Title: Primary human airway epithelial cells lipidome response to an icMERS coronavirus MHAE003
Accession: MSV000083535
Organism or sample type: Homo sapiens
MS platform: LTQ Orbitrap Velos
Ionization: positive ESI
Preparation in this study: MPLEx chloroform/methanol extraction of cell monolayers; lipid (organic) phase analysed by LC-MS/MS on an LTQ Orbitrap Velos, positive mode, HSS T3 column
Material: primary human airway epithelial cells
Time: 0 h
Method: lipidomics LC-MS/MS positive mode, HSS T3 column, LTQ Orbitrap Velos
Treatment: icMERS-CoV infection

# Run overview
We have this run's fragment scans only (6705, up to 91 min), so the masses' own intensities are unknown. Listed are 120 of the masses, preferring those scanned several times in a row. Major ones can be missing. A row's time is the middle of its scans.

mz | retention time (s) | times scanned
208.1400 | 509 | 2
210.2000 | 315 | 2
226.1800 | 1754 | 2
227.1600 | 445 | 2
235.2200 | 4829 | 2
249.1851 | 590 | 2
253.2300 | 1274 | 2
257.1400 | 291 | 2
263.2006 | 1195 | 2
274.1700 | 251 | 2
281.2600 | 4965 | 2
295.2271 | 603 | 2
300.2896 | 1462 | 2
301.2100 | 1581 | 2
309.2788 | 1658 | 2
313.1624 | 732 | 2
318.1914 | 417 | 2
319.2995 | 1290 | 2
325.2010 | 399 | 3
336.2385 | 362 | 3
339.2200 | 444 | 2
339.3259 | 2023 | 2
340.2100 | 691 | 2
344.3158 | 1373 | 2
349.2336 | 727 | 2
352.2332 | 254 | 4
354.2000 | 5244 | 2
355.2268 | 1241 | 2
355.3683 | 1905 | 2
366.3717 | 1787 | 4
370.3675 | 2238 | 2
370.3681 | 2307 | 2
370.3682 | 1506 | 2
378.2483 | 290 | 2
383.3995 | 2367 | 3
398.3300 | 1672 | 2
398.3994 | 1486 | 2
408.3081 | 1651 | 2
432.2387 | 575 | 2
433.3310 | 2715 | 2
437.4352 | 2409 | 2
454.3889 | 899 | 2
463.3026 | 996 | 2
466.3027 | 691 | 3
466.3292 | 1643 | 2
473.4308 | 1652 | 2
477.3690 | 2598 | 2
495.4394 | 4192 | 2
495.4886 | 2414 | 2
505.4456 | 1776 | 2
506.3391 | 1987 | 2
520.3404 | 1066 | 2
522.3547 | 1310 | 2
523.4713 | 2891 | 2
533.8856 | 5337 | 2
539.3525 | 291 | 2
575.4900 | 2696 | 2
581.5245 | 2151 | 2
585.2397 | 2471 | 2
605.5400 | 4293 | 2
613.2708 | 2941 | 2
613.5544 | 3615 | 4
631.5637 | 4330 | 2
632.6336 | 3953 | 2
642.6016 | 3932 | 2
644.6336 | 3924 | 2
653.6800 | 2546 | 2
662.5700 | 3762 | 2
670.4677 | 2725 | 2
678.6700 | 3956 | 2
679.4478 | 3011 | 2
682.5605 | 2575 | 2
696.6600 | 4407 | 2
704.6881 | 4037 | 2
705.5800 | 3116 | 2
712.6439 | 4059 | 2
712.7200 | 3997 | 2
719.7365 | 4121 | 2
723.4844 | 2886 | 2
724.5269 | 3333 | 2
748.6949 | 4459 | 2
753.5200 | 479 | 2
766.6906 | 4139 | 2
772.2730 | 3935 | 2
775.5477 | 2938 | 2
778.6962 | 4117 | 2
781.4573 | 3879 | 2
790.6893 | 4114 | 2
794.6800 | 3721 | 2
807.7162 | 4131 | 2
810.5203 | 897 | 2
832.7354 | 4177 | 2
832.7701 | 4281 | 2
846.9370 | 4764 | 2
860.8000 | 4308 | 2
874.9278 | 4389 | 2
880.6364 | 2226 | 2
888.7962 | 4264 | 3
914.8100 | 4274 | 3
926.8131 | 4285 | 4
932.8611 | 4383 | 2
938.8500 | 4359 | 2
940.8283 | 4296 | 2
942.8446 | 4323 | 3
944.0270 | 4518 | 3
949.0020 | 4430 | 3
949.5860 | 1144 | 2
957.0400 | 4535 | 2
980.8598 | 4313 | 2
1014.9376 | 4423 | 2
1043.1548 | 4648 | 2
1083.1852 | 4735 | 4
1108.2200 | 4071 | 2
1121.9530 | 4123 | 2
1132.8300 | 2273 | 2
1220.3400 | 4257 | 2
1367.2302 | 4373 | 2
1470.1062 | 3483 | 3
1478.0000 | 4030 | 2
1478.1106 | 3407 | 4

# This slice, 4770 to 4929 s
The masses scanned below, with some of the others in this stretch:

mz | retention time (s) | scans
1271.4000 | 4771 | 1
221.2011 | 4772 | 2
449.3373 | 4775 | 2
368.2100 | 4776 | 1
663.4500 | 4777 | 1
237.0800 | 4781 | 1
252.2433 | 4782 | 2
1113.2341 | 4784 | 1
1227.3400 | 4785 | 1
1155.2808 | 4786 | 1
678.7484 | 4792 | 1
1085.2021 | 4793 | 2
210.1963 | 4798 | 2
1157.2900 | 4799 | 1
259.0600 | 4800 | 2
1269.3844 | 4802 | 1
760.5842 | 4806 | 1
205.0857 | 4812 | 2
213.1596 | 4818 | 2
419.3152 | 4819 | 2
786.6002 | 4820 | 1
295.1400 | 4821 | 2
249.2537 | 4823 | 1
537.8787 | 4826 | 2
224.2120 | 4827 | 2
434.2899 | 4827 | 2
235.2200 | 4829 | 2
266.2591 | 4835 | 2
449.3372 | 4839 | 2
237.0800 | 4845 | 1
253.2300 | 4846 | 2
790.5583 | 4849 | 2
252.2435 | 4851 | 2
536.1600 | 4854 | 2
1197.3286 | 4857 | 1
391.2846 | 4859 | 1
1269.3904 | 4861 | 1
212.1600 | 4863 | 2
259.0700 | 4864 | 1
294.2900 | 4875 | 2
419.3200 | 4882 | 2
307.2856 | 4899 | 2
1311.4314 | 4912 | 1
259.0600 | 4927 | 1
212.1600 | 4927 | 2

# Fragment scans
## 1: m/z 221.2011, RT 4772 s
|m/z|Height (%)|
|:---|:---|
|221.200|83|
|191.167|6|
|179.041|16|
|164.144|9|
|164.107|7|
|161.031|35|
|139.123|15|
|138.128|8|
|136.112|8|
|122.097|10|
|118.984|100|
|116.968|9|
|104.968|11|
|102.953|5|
Tentative composition C14H25N2+. This ion alone may not settle the call.

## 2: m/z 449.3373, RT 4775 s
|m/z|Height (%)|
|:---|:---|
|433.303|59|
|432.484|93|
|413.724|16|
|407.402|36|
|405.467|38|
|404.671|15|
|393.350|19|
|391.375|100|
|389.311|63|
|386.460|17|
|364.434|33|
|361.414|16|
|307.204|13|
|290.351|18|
Tentative composition C26H45N2O4+. A better scan would help confirm this.

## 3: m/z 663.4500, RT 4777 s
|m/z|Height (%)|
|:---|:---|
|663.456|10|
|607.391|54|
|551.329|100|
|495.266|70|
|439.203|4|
Likely Tris(2,4-di-tert-butylphenyl)phosphate, CC(C)(C)c1ccc(OP(=O)(Oc2ccc(C(C)(C)C)cc2C(C)(C)C)Oc2ccc(C(C)(C)C)cc2C(C)(C)C)c(C(C)(C)C)c1 (C42H63O4P, [M+H]+). Likely class: Organic phosphoric acids and derivatives.
Fragment ions: 439.203: C26H32O4P+ | 495.266: C30H40O4P+ (loss of C12H24) | 551.329: C34H48O4P+ (loss of C8H16) | 607.391: C38H56O4P+ (loss of C4H8) | 663.456: precursor
Ranked candidates for C42H63O4P [M+H]+: Tris(2,4-di-tert-butylphenyl)phosphate, CC(C)(C)c1ccc(OP(=O)(Oc2ccc(C(C)(C)C)cc2C(C)(C)C)Oc2ccc(C(C)(C)C)cc2C(C)(C)C)c(C(C)(C)C)c1: 0.80 | tris(3,5-ditert-butylphenyl) phosphate, CC(C)(C)c1cc(OP(=O)(Oc2cc(C(C)(C)C)cc(C(C)(C)C)c2)Oc2cc(C(C)(C)C)cc(C(C)(C)C)c2)cc(C(C)(C)C)c1: 0.04 | something else: 0.16

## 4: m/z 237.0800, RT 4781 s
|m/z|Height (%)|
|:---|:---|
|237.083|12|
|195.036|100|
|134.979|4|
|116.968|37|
Reads as inorganic or metal-containing ion.

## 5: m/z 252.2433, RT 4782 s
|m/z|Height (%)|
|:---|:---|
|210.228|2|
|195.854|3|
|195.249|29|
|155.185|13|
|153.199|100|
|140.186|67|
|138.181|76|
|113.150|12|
The ion is C15H30N3+. A better scan would help confirm this. Some main peaks are unassigned, so the spectrum may be mixed.

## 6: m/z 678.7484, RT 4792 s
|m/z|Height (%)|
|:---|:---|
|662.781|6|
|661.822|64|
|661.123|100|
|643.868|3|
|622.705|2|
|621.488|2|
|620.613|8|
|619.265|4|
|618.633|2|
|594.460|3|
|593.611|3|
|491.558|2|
Reads as inorganic or metal-containing ion. A better scan would help confirm this.

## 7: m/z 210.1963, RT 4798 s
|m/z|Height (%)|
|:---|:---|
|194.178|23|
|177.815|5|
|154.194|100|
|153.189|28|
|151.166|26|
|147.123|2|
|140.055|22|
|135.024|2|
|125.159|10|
The ion is C12H24N3+. A better scan would help confirm this. Some main peaks are unassigned, so the spectrum may be mixed.

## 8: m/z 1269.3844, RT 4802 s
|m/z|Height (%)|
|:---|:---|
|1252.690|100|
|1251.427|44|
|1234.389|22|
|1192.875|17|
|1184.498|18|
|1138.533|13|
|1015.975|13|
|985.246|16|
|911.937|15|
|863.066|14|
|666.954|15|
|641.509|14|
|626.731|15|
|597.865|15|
Tentative composition C60H69O30+.

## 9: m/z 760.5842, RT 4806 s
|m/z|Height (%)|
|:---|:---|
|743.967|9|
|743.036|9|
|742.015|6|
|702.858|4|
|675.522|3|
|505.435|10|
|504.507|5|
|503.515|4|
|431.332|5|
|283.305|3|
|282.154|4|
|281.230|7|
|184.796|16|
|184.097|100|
Tentative composition C42H83NO8P+. Likely class: Glycerophospholipids.
Fragment ions: 184.097: C9H14NO3+ | 431.332: C24H48O4P+ | 505.435: C29H62O4P+

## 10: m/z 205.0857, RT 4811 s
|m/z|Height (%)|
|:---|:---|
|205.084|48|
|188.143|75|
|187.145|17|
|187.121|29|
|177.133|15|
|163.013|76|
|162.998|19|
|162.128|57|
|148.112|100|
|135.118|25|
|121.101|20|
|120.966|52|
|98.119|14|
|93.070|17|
Tentative composition C12H13O3+. The call may need more than this one scan.

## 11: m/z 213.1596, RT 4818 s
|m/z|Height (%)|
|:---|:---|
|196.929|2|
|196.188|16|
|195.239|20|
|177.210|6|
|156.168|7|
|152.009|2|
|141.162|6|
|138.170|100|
The ion is C11H21N2O2+. A better scan would help confirm this. Some main peaks are unassigned, so the spectrum may be mixed.

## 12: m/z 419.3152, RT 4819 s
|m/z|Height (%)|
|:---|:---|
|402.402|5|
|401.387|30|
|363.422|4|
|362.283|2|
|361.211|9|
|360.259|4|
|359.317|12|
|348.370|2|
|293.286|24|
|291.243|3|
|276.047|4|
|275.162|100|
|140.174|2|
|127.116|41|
Ion C26H43O4+, likely [M+H]+ of C26H42O4; structure open.
Fragment ions: 275.162: C17H23O3+ (loss of C9H20O) | 293.286: C20H37O+ (loss of C6H6O3)

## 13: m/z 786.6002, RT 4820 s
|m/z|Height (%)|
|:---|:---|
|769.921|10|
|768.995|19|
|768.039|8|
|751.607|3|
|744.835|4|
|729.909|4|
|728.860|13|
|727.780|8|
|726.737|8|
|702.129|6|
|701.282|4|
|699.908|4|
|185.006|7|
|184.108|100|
Tentative composition C44H85NO8P+. A better scan would help confirm this.

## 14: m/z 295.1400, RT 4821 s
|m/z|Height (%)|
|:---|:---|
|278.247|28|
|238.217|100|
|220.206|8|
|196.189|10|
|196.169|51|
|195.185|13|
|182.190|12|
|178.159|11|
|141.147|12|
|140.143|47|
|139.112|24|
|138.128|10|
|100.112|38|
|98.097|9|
Fragments with one fitting formula: 140.143 C9H18N+, 138.128 C9H16N+, 100.112 C6H14N+, 98.097 C6H12N+.

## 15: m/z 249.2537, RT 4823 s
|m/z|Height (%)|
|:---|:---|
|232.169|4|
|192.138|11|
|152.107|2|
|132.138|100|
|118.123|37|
Fragments with one fitting formula: 132.138 C7H18NO+, 118.123 C6H16NO+.

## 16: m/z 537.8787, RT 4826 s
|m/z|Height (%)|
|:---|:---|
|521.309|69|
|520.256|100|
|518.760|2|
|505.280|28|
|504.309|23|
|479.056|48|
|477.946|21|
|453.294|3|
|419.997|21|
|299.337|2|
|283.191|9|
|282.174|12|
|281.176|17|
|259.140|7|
Reads as inorganic or metal-containing ion. A better scan would help confirm this.

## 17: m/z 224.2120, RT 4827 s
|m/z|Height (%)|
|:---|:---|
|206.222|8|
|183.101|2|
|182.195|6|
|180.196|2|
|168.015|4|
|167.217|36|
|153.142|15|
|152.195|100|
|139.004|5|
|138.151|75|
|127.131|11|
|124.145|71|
The ion is C13H26N3+. A better scan would help confirm this. Some main peaks are unassigned, so the spectrum may be mixed.

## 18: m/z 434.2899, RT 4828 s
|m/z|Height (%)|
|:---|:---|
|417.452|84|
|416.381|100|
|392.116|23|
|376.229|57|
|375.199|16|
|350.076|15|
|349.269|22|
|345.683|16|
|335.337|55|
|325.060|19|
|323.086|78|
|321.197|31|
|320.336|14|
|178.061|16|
Tentative composition C25H40NO5+. A better scan would help confirm this. Some main peaks are unassigned, so the spectrum may be mixed.

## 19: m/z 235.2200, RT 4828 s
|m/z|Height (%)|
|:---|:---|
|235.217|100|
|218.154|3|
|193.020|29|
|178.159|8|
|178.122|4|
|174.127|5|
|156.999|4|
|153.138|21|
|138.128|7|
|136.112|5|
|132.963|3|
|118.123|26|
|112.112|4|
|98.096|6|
Unknown.

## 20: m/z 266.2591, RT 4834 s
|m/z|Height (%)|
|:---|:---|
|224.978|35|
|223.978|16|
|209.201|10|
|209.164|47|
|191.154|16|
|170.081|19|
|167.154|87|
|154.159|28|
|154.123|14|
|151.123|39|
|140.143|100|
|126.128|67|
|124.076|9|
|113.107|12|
Fragments with one fitting formula: 167.154 C10H19N2+, 154.159 C10H20N+, 151.123 C9H15N2+, 140.143 C9H18N+, 126.128 C8H16N+, 113.107 C6H13N2+.

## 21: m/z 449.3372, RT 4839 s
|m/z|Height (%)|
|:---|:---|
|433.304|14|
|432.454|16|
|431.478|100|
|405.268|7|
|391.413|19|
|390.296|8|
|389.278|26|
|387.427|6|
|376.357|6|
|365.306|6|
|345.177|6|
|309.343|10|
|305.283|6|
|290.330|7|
Tentative composition C26H45N2O4+. A better scan would help confirm this. Some main peaks are unassigned, so the spectrum may be mixed.

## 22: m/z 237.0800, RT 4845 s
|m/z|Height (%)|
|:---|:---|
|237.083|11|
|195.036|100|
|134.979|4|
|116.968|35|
Reads as inorganic or metal-containing ion.

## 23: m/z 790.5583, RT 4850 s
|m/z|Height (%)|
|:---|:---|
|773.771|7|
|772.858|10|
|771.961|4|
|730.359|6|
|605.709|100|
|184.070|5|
Tentative composition C42H81NO10P+. Some main peaks are unassigned, so the spectrum may be mixed.

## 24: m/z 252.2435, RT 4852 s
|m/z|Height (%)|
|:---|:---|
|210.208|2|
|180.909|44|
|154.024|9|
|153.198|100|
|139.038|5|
The ion is C15H30N3+. A better scan would help confirm this. Some main peaks are unassigned, so the spectrum may be mixed.

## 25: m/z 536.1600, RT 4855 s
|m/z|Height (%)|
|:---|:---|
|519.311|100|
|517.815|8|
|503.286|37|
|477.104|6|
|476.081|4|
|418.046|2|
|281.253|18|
Reads as siloxane background ion. A better scan would help confirm this.

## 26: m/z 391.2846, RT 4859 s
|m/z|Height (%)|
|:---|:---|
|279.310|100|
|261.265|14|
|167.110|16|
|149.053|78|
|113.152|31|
Tentative composition C24H39O4+. A better scan would help confirm this. Some main peaks are unassigned, so the spectrum may be mixed.

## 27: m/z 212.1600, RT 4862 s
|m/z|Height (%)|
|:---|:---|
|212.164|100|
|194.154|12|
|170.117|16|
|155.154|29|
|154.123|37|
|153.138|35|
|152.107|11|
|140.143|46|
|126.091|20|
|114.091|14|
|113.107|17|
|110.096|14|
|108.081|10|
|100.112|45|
Unassigned.

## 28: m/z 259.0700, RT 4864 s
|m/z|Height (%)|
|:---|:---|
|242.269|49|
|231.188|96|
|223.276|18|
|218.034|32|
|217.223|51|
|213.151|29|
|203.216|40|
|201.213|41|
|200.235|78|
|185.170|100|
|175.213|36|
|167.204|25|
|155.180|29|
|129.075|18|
No confident match or formula.

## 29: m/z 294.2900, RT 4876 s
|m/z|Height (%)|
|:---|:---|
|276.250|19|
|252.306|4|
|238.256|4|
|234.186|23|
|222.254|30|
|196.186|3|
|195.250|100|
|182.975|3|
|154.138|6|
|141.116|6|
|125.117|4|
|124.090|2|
The ion is C18H36N3+. A better scan would help confirm this. Some main peaks are unassigned, so the spectrum may be mixed.

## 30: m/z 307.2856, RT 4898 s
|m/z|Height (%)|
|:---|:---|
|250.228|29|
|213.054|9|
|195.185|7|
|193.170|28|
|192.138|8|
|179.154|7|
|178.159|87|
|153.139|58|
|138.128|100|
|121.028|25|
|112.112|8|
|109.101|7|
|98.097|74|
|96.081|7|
Ion C18H35N4+, likely [M+H]+ of C18H34N4; structure open.
Fragment ions: 96.081: C6H10N+ | 98.097: C6H12N+ | 109.101: C8H13+ (loss of C10H22N4) | 112.112: C7H14N+ (loss of C11H21N3) | 138.128: C9H16N+ (loss of C9H19N3) | 153.139: C9H17N2+ (loss of C9H18N2) | 178.159: C12H20N+ (loss of C6H15N3) | 179.154: C11H19N2+ (loss of C7H16N2) | 193.170: C12H21N2+ (loss of C6H14N2) | 195.185: C12H23N2+ (loss of C6H12N2) | 250.228: C15H28N3+ (loss of C3H7N)
Ranked candidates for C18H34N4 [M+H]+: CC1(C)CC(=NN=C2CC(C)(C)NC(C)(C)C2)CC(C)(C)N1: 0.22 | CCC1CC(=NN=C2CC(C)(C)NC(C)(C)C2)CC(C)(C)N1: 0.09 | something else: 0.69

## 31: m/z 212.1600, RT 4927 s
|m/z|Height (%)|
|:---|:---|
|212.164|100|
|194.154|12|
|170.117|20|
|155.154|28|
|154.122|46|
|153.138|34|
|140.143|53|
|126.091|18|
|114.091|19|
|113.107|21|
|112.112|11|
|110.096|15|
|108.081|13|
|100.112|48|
Not annotated.

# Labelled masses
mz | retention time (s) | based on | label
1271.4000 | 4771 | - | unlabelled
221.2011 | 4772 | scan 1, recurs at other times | tentatively C14H25N2+ (perhaps background, or a peak's tail)
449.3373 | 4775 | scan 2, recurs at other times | tentatively C26H45N2O4+ (perhaps background, or a peak's tail)
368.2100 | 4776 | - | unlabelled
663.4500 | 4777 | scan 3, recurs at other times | likely Tris(2,4-di-tert-butylphenyl)phosphate, C42H63O4P [M+H]+, usually a lab contaminant (perhaps background, or a peak's tail)
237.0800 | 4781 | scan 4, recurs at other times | probably an inorganic or metal-containing ion (perhaps background, or a peak's tail)
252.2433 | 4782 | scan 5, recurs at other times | probably C15H30N3+ (the spectrum may be mixed) (perhaps background, or a peak's tail)
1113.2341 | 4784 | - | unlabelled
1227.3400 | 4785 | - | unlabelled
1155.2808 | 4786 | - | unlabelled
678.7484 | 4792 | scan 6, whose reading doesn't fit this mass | unlabelled
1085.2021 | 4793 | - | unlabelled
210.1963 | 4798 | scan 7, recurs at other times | probably C12H24N3+ (the spectrum may be mixed) (perhaps background, or a peak's tail)
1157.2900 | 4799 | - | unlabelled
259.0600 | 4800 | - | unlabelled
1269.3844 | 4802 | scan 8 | tentatively C60H69O30+
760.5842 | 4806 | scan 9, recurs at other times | tentatively C42H83NO8P+ (perhaps background, or a peak's tail)
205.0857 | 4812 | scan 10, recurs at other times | tentatively C12H13O3+ (perhaps background, or a peak's tail)
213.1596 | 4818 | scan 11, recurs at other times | probably C11H21N2O2+ (the spectrum may be mixed) (perhaps background, or a peak's tail)
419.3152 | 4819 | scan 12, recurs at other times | probably C26H42O4 [M+H]+ (perhaps background, or a peak's tail)
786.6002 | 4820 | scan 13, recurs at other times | tentatively C44H85NO8P+ (perhaps background, or a peak's tail)
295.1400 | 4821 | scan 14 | unlabelled
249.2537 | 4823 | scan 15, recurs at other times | unlabelled (perhaps background, or a peak's tail)
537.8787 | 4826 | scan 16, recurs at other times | probably an inorganic or metal-containing ion (perhaps background, or a peak's tail)
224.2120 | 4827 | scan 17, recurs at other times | probably C13H26N3+ (the spectrum may be mixed) (perhaps background, or a peak's tail)
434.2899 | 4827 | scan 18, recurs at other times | tentatively C25H40NO5+ (the spectrum may be mixed) (perhaps background, or a peak's tail)
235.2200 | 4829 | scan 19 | unlabelled
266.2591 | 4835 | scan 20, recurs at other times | unlabelled (perhaps background, or a peak's tail)
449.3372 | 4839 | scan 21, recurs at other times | tentatively C26H45N2O4+ (the spectrum may be mixed) (perhaps background, or a peak's tail)
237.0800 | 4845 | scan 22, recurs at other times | probably an inorganic or metal-containing ion (perhaps background, or a peak's tail)
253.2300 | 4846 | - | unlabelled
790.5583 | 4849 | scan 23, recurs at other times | tentatively C42H81NO10P+ (the spectrum may be mixed) (perhaps background, or a peak's tail)
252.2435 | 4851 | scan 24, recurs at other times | probably C15H30N3+ (the spectrum may be mixed) (perhaps background, or a peak's tail)
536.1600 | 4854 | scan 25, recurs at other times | probably a siloxane background ion (perhaps background, or a peak's tail)
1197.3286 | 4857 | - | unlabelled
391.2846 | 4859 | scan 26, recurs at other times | tentatively C24H39O4+ (the spectrum may be mixed) (perhaps background, or a peak's tail)
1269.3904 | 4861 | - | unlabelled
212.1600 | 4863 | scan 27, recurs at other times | unlabelled (perhaps background, or a peak's tail)
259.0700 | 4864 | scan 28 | unlabelled
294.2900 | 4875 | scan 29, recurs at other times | probably C18H36N3+ (the spectrum may be mixed) (perhaps background, or a peak's tail)
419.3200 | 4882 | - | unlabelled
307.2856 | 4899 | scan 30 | probably C18H34N4 [M+H]+
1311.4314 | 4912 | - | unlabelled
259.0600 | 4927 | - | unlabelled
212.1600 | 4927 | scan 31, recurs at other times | unlabelled (perhaps background, or a peak's tail)